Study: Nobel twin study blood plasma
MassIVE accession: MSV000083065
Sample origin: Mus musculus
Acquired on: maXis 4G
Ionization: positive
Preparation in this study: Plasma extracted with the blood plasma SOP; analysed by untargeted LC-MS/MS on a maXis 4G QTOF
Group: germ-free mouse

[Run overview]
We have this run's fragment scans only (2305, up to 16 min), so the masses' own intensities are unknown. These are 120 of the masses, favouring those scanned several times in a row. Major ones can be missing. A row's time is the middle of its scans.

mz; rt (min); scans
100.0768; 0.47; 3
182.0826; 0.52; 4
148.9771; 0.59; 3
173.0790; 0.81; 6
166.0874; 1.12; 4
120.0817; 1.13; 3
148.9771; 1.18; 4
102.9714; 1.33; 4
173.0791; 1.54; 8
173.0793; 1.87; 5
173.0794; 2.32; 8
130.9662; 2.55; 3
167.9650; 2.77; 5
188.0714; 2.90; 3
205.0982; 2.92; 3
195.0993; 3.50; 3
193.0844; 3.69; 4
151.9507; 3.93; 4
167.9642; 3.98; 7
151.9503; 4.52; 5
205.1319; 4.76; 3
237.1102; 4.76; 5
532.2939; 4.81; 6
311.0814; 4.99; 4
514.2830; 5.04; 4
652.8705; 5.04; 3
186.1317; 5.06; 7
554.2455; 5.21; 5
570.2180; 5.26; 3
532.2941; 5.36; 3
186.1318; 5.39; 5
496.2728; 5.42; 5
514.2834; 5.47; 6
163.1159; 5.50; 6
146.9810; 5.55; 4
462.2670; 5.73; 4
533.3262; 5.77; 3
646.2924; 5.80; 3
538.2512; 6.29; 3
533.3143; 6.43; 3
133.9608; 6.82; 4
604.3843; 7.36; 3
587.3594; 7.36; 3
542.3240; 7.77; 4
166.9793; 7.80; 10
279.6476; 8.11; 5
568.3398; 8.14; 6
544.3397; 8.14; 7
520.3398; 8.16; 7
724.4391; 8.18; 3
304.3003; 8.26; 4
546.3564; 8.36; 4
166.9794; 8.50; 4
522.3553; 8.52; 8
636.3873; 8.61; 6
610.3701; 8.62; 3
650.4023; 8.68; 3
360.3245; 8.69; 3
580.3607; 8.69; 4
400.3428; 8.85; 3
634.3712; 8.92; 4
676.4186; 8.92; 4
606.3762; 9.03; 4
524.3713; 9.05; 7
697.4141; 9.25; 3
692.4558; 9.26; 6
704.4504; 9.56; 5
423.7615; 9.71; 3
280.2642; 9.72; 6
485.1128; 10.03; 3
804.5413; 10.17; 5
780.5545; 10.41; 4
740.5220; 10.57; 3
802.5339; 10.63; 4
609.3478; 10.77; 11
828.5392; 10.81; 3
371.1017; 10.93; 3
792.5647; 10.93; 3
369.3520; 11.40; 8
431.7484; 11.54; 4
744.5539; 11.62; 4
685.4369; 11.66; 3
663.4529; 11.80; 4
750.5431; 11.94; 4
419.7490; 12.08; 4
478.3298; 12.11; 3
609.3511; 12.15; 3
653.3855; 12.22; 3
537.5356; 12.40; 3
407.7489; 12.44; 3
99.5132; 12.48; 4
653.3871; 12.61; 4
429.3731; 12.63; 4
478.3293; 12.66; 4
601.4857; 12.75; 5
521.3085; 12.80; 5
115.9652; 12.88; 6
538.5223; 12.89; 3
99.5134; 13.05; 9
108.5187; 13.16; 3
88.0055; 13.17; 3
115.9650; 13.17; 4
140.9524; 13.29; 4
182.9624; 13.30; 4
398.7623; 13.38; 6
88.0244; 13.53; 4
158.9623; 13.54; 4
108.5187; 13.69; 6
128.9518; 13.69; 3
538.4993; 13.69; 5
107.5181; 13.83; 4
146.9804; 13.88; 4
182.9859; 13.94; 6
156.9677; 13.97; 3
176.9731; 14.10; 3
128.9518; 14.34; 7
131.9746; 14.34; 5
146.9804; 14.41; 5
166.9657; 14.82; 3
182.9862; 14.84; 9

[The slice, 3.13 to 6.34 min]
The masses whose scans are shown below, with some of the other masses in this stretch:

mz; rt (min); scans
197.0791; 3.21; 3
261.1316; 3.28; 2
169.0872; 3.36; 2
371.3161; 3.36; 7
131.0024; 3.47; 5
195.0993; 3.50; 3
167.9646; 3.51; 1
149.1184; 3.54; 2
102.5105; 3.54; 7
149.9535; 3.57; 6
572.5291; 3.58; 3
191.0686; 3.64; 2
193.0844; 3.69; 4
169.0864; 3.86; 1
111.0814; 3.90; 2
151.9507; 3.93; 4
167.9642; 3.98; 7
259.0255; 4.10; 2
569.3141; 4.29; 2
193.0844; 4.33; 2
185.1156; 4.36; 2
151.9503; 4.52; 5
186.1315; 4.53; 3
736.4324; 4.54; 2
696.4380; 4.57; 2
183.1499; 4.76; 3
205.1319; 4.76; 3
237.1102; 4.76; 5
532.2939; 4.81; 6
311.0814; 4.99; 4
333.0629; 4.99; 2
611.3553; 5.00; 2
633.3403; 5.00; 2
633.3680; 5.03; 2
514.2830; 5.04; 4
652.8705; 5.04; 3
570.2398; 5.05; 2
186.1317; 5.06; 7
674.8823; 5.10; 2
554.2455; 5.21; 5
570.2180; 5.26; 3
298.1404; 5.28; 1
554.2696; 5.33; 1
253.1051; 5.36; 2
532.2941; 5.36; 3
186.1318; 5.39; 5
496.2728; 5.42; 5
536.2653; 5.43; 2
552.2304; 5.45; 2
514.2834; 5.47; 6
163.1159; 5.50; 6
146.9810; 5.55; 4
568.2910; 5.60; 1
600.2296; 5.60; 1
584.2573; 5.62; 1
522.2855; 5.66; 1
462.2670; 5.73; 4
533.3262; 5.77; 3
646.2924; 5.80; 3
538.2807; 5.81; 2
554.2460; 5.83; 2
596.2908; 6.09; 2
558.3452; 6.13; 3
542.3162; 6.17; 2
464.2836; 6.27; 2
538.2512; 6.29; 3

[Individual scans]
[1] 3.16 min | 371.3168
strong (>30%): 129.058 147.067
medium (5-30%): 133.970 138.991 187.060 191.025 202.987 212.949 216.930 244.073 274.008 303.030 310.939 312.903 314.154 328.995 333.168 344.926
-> Best ion formula, uncertain: C22H43O4+. A better scan would help confirm this. Some main peaks are unassigned, so the spectrum may be mixed.

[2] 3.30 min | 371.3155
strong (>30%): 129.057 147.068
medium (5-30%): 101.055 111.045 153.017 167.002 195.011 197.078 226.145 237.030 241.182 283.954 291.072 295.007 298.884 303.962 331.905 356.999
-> Best ion formula, uncertain: C22H43O4+. Some main peaks are unassigned, so the spectrum may be mixed.

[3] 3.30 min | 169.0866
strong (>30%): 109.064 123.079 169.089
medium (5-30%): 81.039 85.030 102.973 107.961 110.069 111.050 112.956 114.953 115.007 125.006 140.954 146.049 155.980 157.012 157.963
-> Best ion formula, uncertain: C9H13O3+. A better scan would help confirm this.

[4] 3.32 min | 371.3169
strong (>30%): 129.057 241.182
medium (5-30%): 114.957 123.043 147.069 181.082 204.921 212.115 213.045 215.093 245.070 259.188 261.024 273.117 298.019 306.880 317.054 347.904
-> Composition C22H43O4+; not identified further. A better scan would help confirm this. Some main peaks are unassigned, so the spectrum may be mixed.

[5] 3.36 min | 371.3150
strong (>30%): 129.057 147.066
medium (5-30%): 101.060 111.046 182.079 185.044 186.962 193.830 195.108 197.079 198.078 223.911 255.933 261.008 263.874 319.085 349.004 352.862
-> Composition C22H43O4+; not identified further. Some main peaks are unassigned, so the spectrum may be mixed.

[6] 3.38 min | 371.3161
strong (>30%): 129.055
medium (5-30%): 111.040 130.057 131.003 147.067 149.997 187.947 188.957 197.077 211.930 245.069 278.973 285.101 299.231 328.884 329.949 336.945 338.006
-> Best ion formula, uncertain: C22H43O4+. Some main peaks are unassigned, so the spectrum may be mixed.

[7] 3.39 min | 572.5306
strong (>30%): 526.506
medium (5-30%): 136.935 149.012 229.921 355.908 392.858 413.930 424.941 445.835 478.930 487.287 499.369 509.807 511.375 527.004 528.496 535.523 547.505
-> Likely inorganic or metal-containing ion.

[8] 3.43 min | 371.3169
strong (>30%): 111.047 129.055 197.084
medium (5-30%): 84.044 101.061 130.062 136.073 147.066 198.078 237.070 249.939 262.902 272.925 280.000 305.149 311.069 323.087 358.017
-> No confident formula. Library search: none.

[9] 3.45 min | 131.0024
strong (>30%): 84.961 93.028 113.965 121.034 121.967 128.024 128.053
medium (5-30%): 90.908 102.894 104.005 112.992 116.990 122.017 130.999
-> Neutral losses: H2O to 112.992, C2H6O to 84.961. No confident formula. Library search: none.

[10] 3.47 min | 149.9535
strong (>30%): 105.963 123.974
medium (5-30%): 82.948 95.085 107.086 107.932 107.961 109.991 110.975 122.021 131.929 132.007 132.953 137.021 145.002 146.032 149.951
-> Likely inorganic or metal-containing ion. A better scan would help confirm this.

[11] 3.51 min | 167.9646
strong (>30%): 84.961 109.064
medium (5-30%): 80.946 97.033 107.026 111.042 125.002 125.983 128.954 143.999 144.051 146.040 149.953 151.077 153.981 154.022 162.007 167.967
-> Neutral losses: H2O to 149.953. No confident formula. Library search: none.

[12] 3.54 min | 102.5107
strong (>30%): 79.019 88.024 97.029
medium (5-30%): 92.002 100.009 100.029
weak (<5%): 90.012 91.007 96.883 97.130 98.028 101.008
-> No confident formula. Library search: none.

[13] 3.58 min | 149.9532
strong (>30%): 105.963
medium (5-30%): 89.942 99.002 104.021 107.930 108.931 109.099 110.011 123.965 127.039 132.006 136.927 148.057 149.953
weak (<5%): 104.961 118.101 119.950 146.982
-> Likely inorganic or metal-containing ion.

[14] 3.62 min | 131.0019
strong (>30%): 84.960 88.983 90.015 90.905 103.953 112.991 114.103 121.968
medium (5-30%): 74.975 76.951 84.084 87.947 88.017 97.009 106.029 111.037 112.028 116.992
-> Neutral losses: H2O to 112.991, C2H6O to 84.960. No confident formula. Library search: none.

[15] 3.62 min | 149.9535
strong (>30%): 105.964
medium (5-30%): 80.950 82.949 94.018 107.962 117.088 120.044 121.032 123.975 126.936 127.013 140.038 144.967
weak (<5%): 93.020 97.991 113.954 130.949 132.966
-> Likely inorganic or metal-containing ion.

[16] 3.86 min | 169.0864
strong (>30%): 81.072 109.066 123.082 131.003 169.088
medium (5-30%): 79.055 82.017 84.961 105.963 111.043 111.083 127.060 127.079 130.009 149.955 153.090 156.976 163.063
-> Neutral losses: CH2O2 to 123.082, C2H4O2 to 109.066. No confident formula. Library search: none.

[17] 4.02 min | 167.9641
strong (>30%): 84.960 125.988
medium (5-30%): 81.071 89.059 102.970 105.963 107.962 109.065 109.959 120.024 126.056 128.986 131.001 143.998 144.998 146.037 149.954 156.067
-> Likely inorganic or metal-containing ion. A better scan would help confirm this.

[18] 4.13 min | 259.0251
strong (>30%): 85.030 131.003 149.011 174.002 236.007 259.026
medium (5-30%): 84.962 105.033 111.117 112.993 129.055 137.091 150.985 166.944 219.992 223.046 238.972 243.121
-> No confident formula. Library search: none.

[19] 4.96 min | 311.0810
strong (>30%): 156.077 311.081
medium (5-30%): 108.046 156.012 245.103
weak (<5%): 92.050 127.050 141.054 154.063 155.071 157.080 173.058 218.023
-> C12H14N4O4S, seen as [M+H]+. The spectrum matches Sulfadimethoxine, COc1cc(NS(=O)(=O)c2ccc(N)cc2)nc(OC)n1 (MSI level 2). Could also be Sulfadoxine (COc1ncnc(NS(=O)(=O)c2ccc(N)cc2)c1OC).
Assigned peaks:
m/z 127.050 C5H7N2O2+
m/z 155.071 C8H11O3+
m/z 156.012 C6H6NO2S+
m/z 156.077 C6H10N3O2+
m/z 218.023 C6H8N3O4S+
m/z 245.103 C12H13N4O2+
m/z 311.081 C12H15N4O4S+ precursor

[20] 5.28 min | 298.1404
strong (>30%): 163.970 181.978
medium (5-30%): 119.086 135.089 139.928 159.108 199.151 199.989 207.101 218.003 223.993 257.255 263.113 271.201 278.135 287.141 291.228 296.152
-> No confident formula. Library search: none.

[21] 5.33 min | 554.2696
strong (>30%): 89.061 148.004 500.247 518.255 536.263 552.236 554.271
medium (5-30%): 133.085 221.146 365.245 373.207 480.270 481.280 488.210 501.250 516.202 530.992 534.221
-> Neutral losses: C2H2O3 to 480.270. No confident formula. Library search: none.

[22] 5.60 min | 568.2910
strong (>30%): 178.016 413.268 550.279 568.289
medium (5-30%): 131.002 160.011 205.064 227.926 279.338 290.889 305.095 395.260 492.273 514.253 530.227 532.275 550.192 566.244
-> Composition C27H47NNaO8S+; not identified further.

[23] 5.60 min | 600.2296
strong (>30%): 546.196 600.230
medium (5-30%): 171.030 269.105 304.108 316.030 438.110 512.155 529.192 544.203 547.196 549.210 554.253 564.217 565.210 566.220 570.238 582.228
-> Neutral losses: 3 H2O to 546.196. No confident formula. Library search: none.

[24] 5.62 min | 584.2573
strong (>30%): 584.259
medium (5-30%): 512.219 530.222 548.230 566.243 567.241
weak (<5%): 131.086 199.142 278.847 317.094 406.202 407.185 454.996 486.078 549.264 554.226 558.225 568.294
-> Formula C35H30FN7O ([M+H]+), rings plus double bonds: 24. No structure assigned.
Assigned peaks:
m/z 512.219 C31H26N7O+
m/z 548.230 C35H28N6O+•
m/z 549.264 C35H31N7+•
m/z 566.243 C35H29FN7+
m/z 584.259 C35H31FN7O+ precursor

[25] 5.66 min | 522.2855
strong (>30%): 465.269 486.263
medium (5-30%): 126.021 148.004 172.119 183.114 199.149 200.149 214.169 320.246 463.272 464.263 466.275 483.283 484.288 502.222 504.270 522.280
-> Ion C26H45NNaO6S+, likely [M+Na]+ of C26H45NO6S; structure open. Likely class: Steroids and steroid derivatives.
Ranked candidates for C26H45NO6S [M+Na]+:
Taurodeoxycholic acid, CC(CCC(=O)NCCS(=O)(=O)O)C1CCC2C3CCC4CC(O)CCC4(C)C3CC(O)C12C (0.10)
other (0.90)
Assigned peaks:
m/z 126.021 C2H8NO3S+
m/z 148.004 C2H7NNaO3S+
m/z 199.149 C15H19+
m/z 463.272 C24H42NNaO4S+•
m/z 465.269 C26H41O5S+
m/z 522.280 C26H45NNaO6S+ precursor

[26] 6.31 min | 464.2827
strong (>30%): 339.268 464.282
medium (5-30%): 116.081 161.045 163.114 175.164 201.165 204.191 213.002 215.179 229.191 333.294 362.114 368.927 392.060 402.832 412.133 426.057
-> Best ion formula, uncertain: C26H42NO4S+. A better scan would help confirm this.

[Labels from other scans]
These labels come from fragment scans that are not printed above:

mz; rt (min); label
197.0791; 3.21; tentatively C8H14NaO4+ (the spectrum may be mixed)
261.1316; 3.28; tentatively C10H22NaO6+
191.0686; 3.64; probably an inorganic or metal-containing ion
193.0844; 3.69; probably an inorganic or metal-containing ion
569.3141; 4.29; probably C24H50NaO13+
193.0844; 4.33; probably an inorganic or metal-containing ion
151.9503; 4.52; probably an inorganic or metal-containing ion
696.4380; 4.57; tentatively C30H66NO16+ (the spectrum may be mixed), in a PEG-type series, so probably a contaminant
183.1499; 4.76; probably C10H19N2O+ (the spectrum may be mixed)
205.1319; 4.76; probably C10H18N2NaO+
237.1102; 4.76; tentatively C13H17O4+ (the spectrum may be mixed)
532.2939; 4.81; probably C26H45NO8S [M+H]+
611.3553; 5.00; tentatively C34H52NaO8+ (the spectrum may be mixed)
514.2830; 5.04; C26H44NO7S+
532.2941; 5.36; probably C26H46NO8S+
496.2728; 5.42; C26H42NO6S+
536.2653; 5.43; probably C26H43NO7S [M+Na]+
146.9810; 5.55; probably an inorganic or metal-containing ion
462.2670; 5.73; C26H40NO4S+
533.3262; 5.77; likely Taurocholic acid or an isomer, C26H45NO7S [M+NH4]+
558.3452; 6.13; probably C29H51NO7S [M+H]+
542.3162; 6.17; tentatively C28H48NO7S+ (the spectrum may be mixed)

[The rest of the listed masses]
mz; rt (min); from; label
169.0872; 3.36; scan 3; tentatively C9H13O3+
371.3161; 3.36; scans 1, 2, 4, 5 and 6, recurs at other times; tentatively C22H43O4+ (the spectrum may be mixed) (perhaps background, or a peak's tail)
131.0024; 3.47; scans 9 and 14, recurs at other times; unlabelled (perhaps background, or a peak's tail)
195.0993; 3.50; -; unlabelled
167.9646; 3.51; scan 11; unlabelled
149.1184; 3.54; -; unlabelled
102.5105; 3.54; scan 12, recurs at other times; unlabelled (perhaps background, or a peak's tail)
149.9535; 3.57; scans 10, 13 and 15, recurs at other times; probably an inorganic or metal-containing ion (perhaps background, or a peak's tail)
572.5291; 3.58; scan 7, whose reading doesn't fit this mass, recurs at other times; unlabelled (perhaps background, or a peak's tail)
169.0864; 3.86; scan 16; unlabelled
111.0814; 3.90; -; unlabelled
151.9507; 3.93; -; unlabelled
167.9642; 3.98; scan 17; probably an inorganic or metal-containing ion
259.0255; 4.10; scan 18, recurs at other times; unlabelled (perhaps background, or a peak's tail)
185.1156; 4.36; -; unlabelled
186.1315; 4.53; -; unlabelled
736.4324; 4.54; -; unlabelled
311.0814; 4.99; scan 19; putatively Sulfadimethoxine or an isomer, C12H14N4O4S [M+H]+, often an added standard
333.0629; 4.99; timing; probably [M+Na]+ of the molecule that gives 311.0814 (putatively Sulfadimethoxine or an isomer), often an added standard
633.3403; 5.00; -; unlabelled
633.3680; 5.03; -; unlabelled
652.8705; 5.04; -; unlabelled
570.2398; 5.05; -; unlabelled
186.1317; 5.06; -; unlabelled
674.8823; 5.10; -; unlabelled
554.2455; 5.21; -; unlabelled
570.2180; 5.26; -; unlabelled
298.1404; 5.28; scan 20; unlabelled
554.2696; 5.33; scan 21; unlabelled
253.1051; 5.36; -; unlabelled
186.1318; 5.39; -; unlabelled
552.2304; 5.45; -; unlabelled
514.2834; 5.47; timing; probably [M+H]+ of the molecule that gives 536.2653 (C26H43NO7S)
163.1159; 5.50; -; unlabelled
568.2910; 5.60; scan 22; probably C27H47NNaO8S+
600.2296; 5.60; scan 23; unlabelled
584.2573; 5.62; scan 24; probably C35H30FN7O [M+H]+
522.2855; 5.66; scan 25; probably C26H45NO6S [M+Na]+
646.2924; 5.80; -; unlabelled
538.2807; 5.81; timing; probably [M+Na]+ of the molecule that gives 533.3262 (likely Taurocholic acid or an isomer)
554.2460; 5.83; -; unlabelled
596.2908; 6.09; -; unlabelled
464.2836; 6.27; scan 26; tentatively C26H42NO4S+
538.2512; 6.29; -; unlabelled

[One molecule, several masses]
- At 4.99 min, 2 masses probably come from one molecule, putatively Sulfadimethoxine or an isomer (C12H14N4O4S), often an added standard: 311.0814 [M+H]+ and 333.0629 [M+Na]+.
- At 5.43 min, 2 masses probably come from one molecule, C26H43NO7S: 536.2653 [M+Na]+ and 514.2834 [M+H]+.
- At 5.77 min, 2 masses probably come from one molecule, likely Taurocholic acid or an isomer (C26H45NO7S): 533.3262 [M+NH4]+ and 538.2807 [M+Na]+.